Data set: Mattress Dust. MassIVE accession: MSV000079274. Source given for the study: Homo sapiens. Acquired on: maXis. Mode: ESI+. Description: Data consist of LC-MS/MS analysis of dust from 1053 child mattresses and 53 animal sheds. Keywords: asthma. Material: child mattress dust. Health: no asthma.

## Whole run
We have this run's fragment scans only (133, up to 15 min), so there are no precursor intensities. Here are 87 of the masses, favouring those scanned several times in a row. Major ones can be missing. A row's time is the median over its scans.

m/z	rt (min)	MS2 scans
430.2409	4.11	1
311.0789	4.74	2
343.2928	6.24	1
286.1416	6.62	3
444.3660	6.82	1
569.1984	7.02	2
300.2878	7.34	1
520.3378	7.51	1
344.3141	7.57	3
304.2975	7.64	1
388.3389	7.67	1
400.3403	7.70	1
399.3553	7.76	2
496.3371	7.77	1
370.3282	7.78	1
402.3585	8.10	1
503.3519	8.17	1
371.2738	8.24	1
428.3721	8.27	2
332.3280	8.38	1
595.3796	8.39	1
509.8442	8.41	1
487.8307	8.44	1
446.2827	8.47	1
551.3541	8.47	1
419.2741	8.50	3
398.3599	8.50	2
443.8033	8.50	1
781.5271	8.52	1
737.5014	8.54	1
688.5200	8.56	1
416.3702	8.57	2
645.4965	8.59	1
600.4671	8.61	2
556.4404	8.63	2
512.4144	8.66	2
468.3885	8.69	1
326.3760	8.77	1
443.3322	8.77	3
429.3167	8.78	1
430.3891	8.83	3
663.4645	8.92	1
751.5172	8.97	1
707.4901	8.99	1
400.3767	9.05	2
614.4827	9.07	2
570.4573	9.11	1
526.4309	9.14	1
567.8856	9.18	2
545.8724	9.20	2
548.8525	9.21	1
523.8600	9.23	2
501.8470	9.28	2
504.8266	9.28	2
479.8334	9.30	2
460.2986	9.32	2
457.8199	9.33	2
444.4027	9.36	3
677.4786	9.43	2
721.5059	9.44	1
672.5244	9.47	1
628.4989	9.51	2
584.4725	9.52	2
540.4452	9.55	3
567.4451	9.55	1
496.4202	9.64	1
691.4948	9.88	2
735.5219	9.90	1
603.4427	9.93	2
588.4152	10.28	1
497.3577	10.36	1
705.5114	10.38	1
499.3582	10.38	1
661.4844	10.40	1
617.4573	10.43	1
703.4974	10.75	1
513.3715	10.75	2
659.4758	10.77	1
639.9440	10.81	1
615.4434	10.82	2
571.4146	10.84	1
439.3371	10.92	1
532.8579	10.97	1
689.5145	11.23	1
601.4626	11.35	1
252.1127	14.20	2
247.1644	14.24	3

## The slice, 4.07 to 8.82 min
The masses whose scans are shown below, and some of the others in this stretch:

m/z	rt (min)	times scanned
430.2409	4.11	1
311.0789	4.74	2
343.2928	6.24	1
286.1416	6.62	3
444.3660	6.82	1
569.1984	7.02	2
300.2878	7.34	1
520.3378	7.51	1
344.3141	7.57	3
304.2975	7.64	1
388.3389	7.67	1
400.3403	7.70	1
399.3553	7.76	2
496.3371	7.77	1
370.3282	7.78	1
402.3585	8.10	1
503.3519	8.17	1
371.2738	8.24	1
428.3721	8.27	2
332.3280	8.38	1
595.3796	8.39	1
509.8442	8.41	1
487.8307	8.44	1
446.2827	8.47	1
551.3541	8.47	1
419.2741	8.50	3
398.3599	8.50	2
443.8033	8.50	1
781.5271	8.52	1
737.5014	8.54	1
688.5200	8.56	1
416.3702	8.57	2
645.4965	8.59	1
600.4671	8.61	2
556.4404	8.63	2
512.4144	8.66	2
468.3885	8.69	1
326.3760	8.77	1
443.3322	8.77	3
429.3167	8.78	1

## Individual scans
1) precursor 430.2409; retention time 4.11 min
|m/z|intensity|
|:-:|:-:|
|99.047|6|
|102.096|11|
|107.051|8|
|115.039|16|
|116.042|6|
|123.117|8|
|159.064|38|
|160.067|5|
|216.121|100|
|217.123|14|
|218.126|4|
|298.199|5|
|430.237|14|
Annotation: Likely COC(=O)CCC(=O)OCCN1C(C)(C)CC(OC(=O)CCC(=O)OC)CC1(C)C (C21H35NO8, [M+H]+). Estimated probability 0.77.
Chance of each structure for C21H35NO8 [M+H]+: COC(=O)CCC(=O)OCCN1C(C)(C)CC(OC(=O)CCC(=O)OC)CC1(C)C (77%); something else (23%)
Assigned peaks: 107.051: C7H7O+; 115.039: C5H7O3+; 123.117: C9H15+; 159.064: C7H11O4+; 216.121: C10H18NO4+; 298.199: C16H28NO4+

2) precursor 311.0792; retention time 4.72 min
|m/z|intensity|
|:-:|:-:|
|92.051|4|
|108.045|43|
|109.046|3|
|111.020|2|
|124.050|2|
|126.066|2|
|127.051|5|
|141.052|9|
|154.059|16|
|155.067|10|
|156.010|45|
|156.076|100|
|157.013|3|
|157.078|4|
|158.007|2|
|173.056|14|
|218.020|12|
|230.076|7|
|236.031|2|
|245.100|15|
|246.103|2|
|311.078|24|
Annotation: Likely Sulfadimethoxine, COc1cc(NS(=O)(=O)c2ccc(N)cc2)nc(OC)n1 (C12H14N4O4S, [M+H]+). Estimated probability 0.78.
Chance of each structure for C12H14N4O4S [M+H]+: Sulfadimethoxine, COc1cc(NS(=O)(=O)c2ccc(N)cc2)nc(OC)n1 (78%); sulphamoprine, COc1cc(OC)nc(NS(=O)(=O)c2ccc(N)cc2)n1 (9%); Sulfadoxine, COc1ncnc(NS(=O)(=O)c2ccc(N)cc2)c1OC (5%); something else (8%)
Assigned peaks: 108.045: C6H6NO+; 127.051: C5H7N2O2+; 154.059: C6H8N3O2+; 156.076: C6H10N3O2+; 173.056: C6H9N2O4+; 245.100: C12H13N4O2+ (loss of H2O2S); 311.078: C12H15N4O4S+ precursor

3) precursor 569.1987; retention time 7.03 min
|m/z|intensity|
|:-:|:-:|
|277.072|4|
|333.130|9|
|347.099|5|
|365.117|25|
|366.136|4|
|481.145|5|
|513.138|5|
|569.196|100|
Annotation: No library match. Candidate ion formulas, none certain: C25H33N2O13+, score 0.17. Losses from the precursor: C4H8 to 513.138.

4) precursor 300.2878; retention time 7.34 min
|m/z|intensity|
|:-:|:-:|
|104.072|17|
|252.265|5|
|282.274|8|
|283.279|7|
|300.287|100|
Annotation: Ion C18H38NO2+, likely [M+H]+ of C18H37NO2; structure open.

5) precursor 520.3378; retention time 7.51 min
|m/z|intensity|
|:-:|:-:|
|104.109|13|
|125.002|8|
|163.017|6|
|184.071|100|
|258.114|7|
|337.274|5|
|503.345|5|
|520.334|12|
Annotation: Ion C26H51NO7P+, likely [M+H]+ of C26H50NO7P; structure open. Estimated probability 0.97.
Assigned peaks: 104.109: C5H14NO+; 125.002: C2H6O4P+; 184.071: C5H15NO4P+; 258.114: C15H16NO3+; 337.274: C21H37O3+; 520.334: C26H51NO7P+ precursor

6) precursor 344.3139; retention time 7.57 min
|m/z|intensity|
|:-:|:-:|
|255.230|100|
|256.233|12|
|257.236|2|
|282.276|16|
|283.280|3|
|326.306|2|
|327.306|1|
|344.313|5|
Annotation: Best ion formula, uncertain: C20H42NO3+. Estimated probability 0.74.
Assigned peaks: 255.230: C16H31O2+ (loss of C4H11NO); 344.313: C20H42NO3+ precursor

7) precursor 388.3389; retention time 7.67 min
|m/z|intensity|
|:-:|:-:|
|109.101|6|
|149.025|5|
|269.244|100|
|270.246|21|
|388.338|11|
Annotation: Ion C22H46NO4+, likely [M]+ of C22H46NO4; structure open. Estimated probability 0.76.
Chance of each structure for C22H46NO4 [M]+: CCCCCCCCCCCCCCC(=O)OCC[N+](C)(CCO)CCO (in silico) (14%); CCCCCCCCCCCCCC(=O)OCCC[N+](C)(C)CC(O)CO (in silico) (3%); CCCCCCCCCCCCCC(=O)OCCC[N+](C)(CCO)CCO (in silico) (3%); something else (80%)
Assigned peaks: 109.101: C8H13+; 269.244: C17H33O2+; 388.338: C22H46NO4+ precursor

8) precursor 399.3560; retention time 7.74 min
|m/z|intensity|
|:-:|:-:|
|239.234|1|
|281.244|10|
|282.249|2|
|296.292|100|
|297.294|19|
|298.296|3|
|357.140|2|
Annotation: Likely pendecamaine, CCCCCCCCCCCCCCCC(=O)NCCC[N+](C)(C)CC(=O)[O-] or a close isomer (C23H46N2O3, [M+H]+). Estimated probability 0.80. Likely class: Carboxylic acids and derivatives.
Assigned peaks: 281.244: C18H33O2+; 296.292: C19H38NO+

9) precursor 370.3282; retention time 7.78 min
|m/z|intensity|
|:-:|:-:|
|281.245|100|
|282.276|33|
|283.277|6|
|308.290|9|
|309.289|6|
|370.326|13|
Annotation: Ion C22H44NO3+, likely [M]+ of C22H44NO3; structure open. Estimated probability 0.80.
Chance of each structure for C22H44NO3 [M]+: CCCCCCC=CCCCCCCCC(=O)OCC[N+](C)(C)CCO (in silico) (19%); something else (81%)
Assigned peaks: 281.245: C18H33O2+ (loss of C4H11NO); 282.276: C18H36NO+ (loss of C4H8O2)

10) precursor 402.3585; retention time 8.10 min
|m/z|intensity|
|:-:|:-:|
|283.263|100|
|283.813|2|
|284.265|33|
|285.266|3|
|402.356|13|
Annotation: Likely 2-hexadecanoyloxyethyl-bis(2-hydroxyethyl)-methylazanium, CCCCCCCCCCCCCCCC(=O)OCC[N+](C)(CCO)CCO or a close isomer (C23H48NO4, [M]+). Estimated probability 0.70.
Assigned peaks: 283.263: C18H35O2+; 402.356: C23H48NO4+ precursor

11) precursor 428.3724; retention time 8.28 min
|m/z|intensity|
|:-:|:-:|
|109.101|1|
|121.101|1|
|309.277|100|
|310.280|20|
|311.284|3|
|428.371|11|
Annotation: [M]+ of C25H50NO4; a weak lead is CCCCCCCCC=CCCCCCCCC(=O)OCC[N+](C)(CCO)CCO or something close to it. Estimated probability 0.59.
Assigned peaks: 309.277: C20H37O2+; 428.371: C25H50NO4+ precursor

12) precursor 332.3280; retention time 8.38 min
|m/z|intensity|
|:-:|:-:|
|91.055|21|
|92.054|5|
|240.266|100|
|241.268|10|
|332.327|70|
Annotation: [M]+ of C23H42N; a weak lead is dodecyl-[(4-ethylphenyl)methyl]-dimethylazanium, CCCCCCCCCCCC[N+](C)(C)Cc1ccc(CC)cc1 or something close to it. A better scan would help confirm this. Estimated probability 0.54.
Assigned peaks: 91.055: C7H7+; 240.266: C16H34N+ (loss of C7H8)

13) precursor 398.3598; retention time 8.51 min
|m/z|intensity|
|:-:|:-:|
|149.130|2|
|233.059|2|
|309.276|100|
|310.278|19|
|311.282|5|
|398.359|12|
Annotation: [M]+ of C24H48NO3; a weak lead is CCCCCCCCC=CCCCCCCCC(=O)OCC[N+](C)(C)CCO or something close to it. Estimated probability 0.58.
Assigned peaks: 309.276: C20H37O2+ (loss of C4H11NO); 398.359: C24H48NO3+ precursor

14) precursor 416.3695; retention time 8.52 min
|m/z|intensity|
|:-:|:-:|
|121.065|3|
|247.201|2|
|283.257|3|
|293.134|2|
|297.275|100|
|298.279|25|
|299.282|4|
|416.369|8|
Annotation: Ion formula C24H50NO4+; adduct and structure open. A better scan would help confirm this. Estimated probability 0.92.
Assigned peaks: 297.275: C19H37O2+; 416.369: C24H50NO4+ precursor

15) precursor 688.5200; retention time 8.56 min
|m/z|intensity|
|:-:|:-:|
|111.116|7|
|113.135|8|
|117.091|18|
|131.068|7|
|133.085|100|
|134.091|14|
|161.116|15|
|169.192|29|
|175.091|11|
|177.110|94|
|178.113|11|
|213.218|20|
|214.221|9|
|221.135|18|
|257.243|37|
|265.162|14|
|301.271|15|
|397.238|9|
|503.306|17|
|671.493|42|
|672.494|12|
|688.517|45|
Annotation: [M+NH4]+ of C34H70O12; a weak lead is CCCCCCCCCCCCOCCOCCOCCOCCOCCOCCOCCOCCOCCOCCOCCO or something close to it. Estimated probability 0.61.
Assigned peaks: 111.116: C8H15+; 117.091: C6H13O2+; 133.085: C6H13O3+; 161.116: C8H17O3+; 221.135: C17H17+; 265.162: C12H25O6+; 301.271: C18H37O3+; 503.306: C22H47O12+; 671.493: C34H71O12+ (loss of NH3); 688.517: C34H74NO12+ precursor

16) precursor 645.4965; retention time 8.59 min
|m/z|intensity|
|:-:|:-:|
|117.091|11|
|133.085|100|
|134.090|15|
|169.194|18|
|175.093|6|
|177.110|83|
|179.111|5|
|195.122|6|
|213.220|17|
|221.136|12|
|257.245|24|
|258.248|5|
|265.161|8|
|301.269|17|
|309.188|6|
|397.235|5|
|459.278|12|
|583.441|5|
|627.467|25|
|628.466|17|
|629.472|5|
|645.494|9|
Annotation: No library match. Formula: undetermined. Losses from the precursor: NH3 to 628.466. Small ions: 169.194 C12H25+.

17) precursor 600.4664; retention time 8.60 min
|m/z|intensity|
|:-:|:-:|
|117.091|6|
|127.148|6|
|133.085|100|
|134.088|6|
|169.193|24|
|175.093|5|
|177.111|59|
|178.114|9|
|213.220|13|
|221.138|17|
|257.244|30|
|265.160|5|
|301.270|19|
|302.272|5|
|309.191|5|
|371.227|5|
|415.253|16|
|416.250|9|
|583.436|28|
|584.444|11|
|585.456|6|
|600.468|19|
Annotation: [M+NH4]+ of C30H62O10; a weak lead is Polidocanol, CCCCCCCCCCCCOCCOCCOCCOCCOCCOCCOCCOCCOCCO or something close to it. Estimated probability 0.58.
Assigned peaks: 117.091: C6H13O2+; 127.148: C9H19+; 133.085: C6H13O3+; 213.220: C14H29O+; 221.138: C10H21O5+; 265.160: C19H21O+; 309.191: C14H29O7+; 371.227: C16H35O9+; 415.253: C18H39O10+; 416.250: C17H38NO10+; 583.436: C30H63O10+ (loss of NH3); 600.468: C30H66NO10+ precursor

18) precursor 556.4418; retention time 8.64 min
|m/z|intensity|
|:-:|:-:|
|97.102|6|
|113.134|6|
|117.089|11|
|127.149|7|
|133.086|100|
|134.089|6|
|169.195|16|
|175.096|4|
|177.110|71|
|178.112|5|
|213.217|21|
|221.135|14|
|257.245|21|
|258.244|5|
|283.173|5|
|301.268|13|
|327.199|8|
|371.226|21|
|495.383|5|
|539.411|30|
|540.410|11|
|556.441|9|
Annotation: [M+NH4]+ of C28H58O9; a weak lead is Octaethylene glycol monododecyl ether, CCCCCCCCCCCCOCCOCCOCCOCCOCCOCCOCCOCCO or something close to it. Estimated probability 0.60. Likely class: Organooxygen compounds.
Assigned peaks: 97.102: C7H13+; 113.134: C8H17+; 127.149: C9H19+; 133.086: C6H13O3+; 169.195: C12H25+; 175.096: C8H15O4+; 221.135: C17H17+; 257.245: C16H33O2+; 258.244: C15H32NO2+; 283.173: C12H27O7+; 327.199: C14H31O8+; 371.226: C16H35O9+; 495.383: C26H55O8+ (loss of C2H7NO); 539.411: C28H59O9+ (loss of NH3); 540.410: C27H58NO9+ (loss of CH4); 556.441: C28H62NO9+ precursor

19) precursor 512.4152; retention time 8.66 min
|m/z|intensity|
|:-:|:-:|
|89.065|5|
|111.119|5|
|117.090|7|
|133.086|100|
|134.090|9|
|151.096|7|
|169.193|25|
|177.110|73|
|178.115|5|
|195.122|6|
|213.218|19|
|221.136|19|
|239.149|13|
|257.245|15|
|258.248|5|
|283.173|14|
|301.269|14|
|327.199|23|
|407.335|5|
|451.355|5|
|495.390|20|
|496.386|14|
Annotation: [M+NH4]+ of C26H54O8; a weak lead is Dodecylheptaglycol, CCCCCCCCCCCCOCCOCCOCCOCCOCCOCCOCCO or something close to it. Estimated probability 0.64.
Assigned peaks: 111.119: C8H15+; 117.090: C6H13O2+; 133.086: C6H13O3+; 151.096: C6H15O4+; 169.193: C12H25+; 195.122: C8H19O5+; 221.136: C10H21O5+; 239.149: C10H23O6+; 257.245: C16H33O2+; 283.173: C12H27O7+; 327.199: C14H31O8+; 407.335: C22H47O6+; 495.390: C26H55O8+ (loss of NH3); 496.386: C25H54NO8+ (loss of CH4)

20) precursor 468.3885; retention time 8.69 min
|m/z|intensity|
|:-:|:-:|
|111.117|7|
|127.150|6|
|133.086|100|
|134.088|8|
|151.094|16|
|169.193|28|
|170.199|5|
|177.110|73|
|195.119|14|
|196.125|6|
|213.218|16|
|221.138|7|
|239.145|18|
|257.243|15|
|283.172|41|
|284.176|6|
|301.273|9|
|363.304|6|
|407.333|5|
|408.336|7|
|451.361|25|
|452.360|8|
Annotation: [M+NH4]+ of C24H50O7; a weak lead is Hexaethylene glycol monododecyl ether, CCCCCCCCCCCCOCCOCCOCCOCCOCCOCCO or something close to it. Estimated probability 0.54.
Assigned peaks: 111.117: C8H15+; 169.193: C12H25+; 283.172: C12H27O7+; 407.333: C22H47O6+ (loss of C2H7NO); 408.336: C21H46NO6+ (loss of C3H8O); 451.361: C24H51O7+ (loss of NH3); 452.360: C23H50NO7+ (loss of CH4)

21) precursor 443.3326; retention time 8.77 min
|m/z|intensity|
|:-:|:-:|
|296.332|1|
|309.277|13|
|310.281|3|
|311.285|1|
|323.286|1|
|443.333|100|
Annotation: Best ion formula, uncertain: C25H45O6+. The selected precursor is its M+2 isotope peak. Estimated probability 0.62.

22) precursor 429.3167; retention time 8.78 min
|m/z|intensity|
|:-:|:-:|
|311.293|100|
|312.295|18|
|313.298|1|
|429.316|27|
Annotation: Likely Laureth-5, CCCCCCCCCCCCOCCOCCOCCOCCOCCO or a close isomer (C22H46O6, [M+Na]+). Another ion of the same compound would help confirm this. Estimated probability 0.72.
Assigned peaks: 311.293: C20H39O2+; 429.316: C22H46NaO6+ precursor

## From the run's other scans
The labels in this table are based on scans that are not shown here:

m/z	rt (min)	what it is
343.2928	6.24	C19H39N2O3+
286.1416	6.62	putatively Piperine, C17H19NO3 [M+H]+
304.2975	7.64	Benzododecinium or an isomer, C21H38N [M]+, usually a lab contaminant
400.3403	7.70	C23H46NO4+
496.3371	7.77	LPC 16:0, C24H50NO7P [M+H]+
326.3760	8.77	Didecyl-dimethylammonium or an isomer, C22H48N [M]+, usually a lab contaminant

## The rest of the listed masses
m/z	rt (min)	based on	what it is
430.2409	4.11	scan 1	likely COC(=O)CCC(=O)OCCN1C(C)(C)CC(OC(=O)CCC(=O)OC)CC1(C)C, C21H35NO8 [M+H]+, usually a lab contaminant
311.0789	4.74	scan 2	likely Sulfadimethoxine, C12H14N4O4S [M+H]+, often an added standard
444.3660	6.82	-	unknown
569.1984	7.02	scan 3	unknown
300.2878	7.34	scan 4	probably C18H37NO2 [M+H]+
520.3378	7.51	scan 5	probably C26H50NO7P [M+H]+
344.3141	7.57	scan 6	tentatively C20H42NO3+
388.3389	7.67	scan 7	probably C22H46NO4 [M]+
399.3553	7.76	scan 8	likely pendecamaine or an isomer, C23H46N2O3 [M+H]+, usually a lab contaminant
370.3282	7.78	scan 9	probably C22H44NO3 [M]+
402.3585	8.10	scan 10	likely 2-hexadecanoyloxyethyl-bis(2-hydroxyethyl)-methylazanium or an isomer, C23H48NO4 [M]+, usually a lab contaminant
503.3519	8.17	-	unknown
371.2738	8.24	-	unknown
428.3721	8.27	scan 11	tentatively CCCCCCCCC=CCCCCCCCC(=O)OCC[N+](C)(CCO)CCO or an isomer, C25H50NO4 [M]+, usually a lab contaminant
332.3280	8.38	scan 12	tentatively dodecyl-[(4-ethylphenyl)methyl]-dimethylazanium or an isomer, C23H42N [M]+, usually a lab contaminant
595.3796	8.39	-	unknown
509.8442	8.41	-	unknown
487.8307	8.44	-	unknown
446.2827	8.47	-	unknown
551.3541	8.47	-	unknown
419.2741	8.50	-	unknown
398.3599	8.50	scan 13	tentatively CCCCCCCCC=CCCCCCCCC(=O)OCC[N+](C)(C)CCO or an isomer, C24H48NO3 [M]+, usually a lab contaminant
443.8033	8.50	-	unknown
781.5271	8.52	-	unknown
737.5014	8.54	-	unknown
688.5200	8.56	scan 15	tentatively CCCCCCCCCCCCOCCOCCOCCOCCOCCOCCOCCOCCOCCOCCOCCO or an isomer, C34H70O12 [M+NH4]+, usually a lab contaminant
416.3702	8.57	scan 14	probably C24H50NO4+
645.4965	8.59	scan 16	unknown
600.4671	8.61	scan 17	tentatively Polidocanol or an isomer, C30H62O10 [M+NH4]+, usually a lab contaminant
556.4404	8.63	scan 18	tentatively Octaethylene glycol monododecyl ether or an isomer, C28H58O9 [M+NH4]+, usually a lab contaminant
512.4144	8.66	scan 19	tentatively Dodecylheptaglycol or an isomer, C26H54O8 [M+NH4]+, usually a lab contaminant
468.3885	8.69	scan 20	tentatively Hexaethylene glycol monododecyl ether or an isomer, C24H50O7 [M+NH4]+, usually a lab contaminant
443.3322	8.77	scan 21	perhaps an isotope peak of C25H45O6+
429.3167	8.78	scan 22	likely Laureth-5 or an isomer, C22H46O6 [M+Na]+, usually a lab contaminant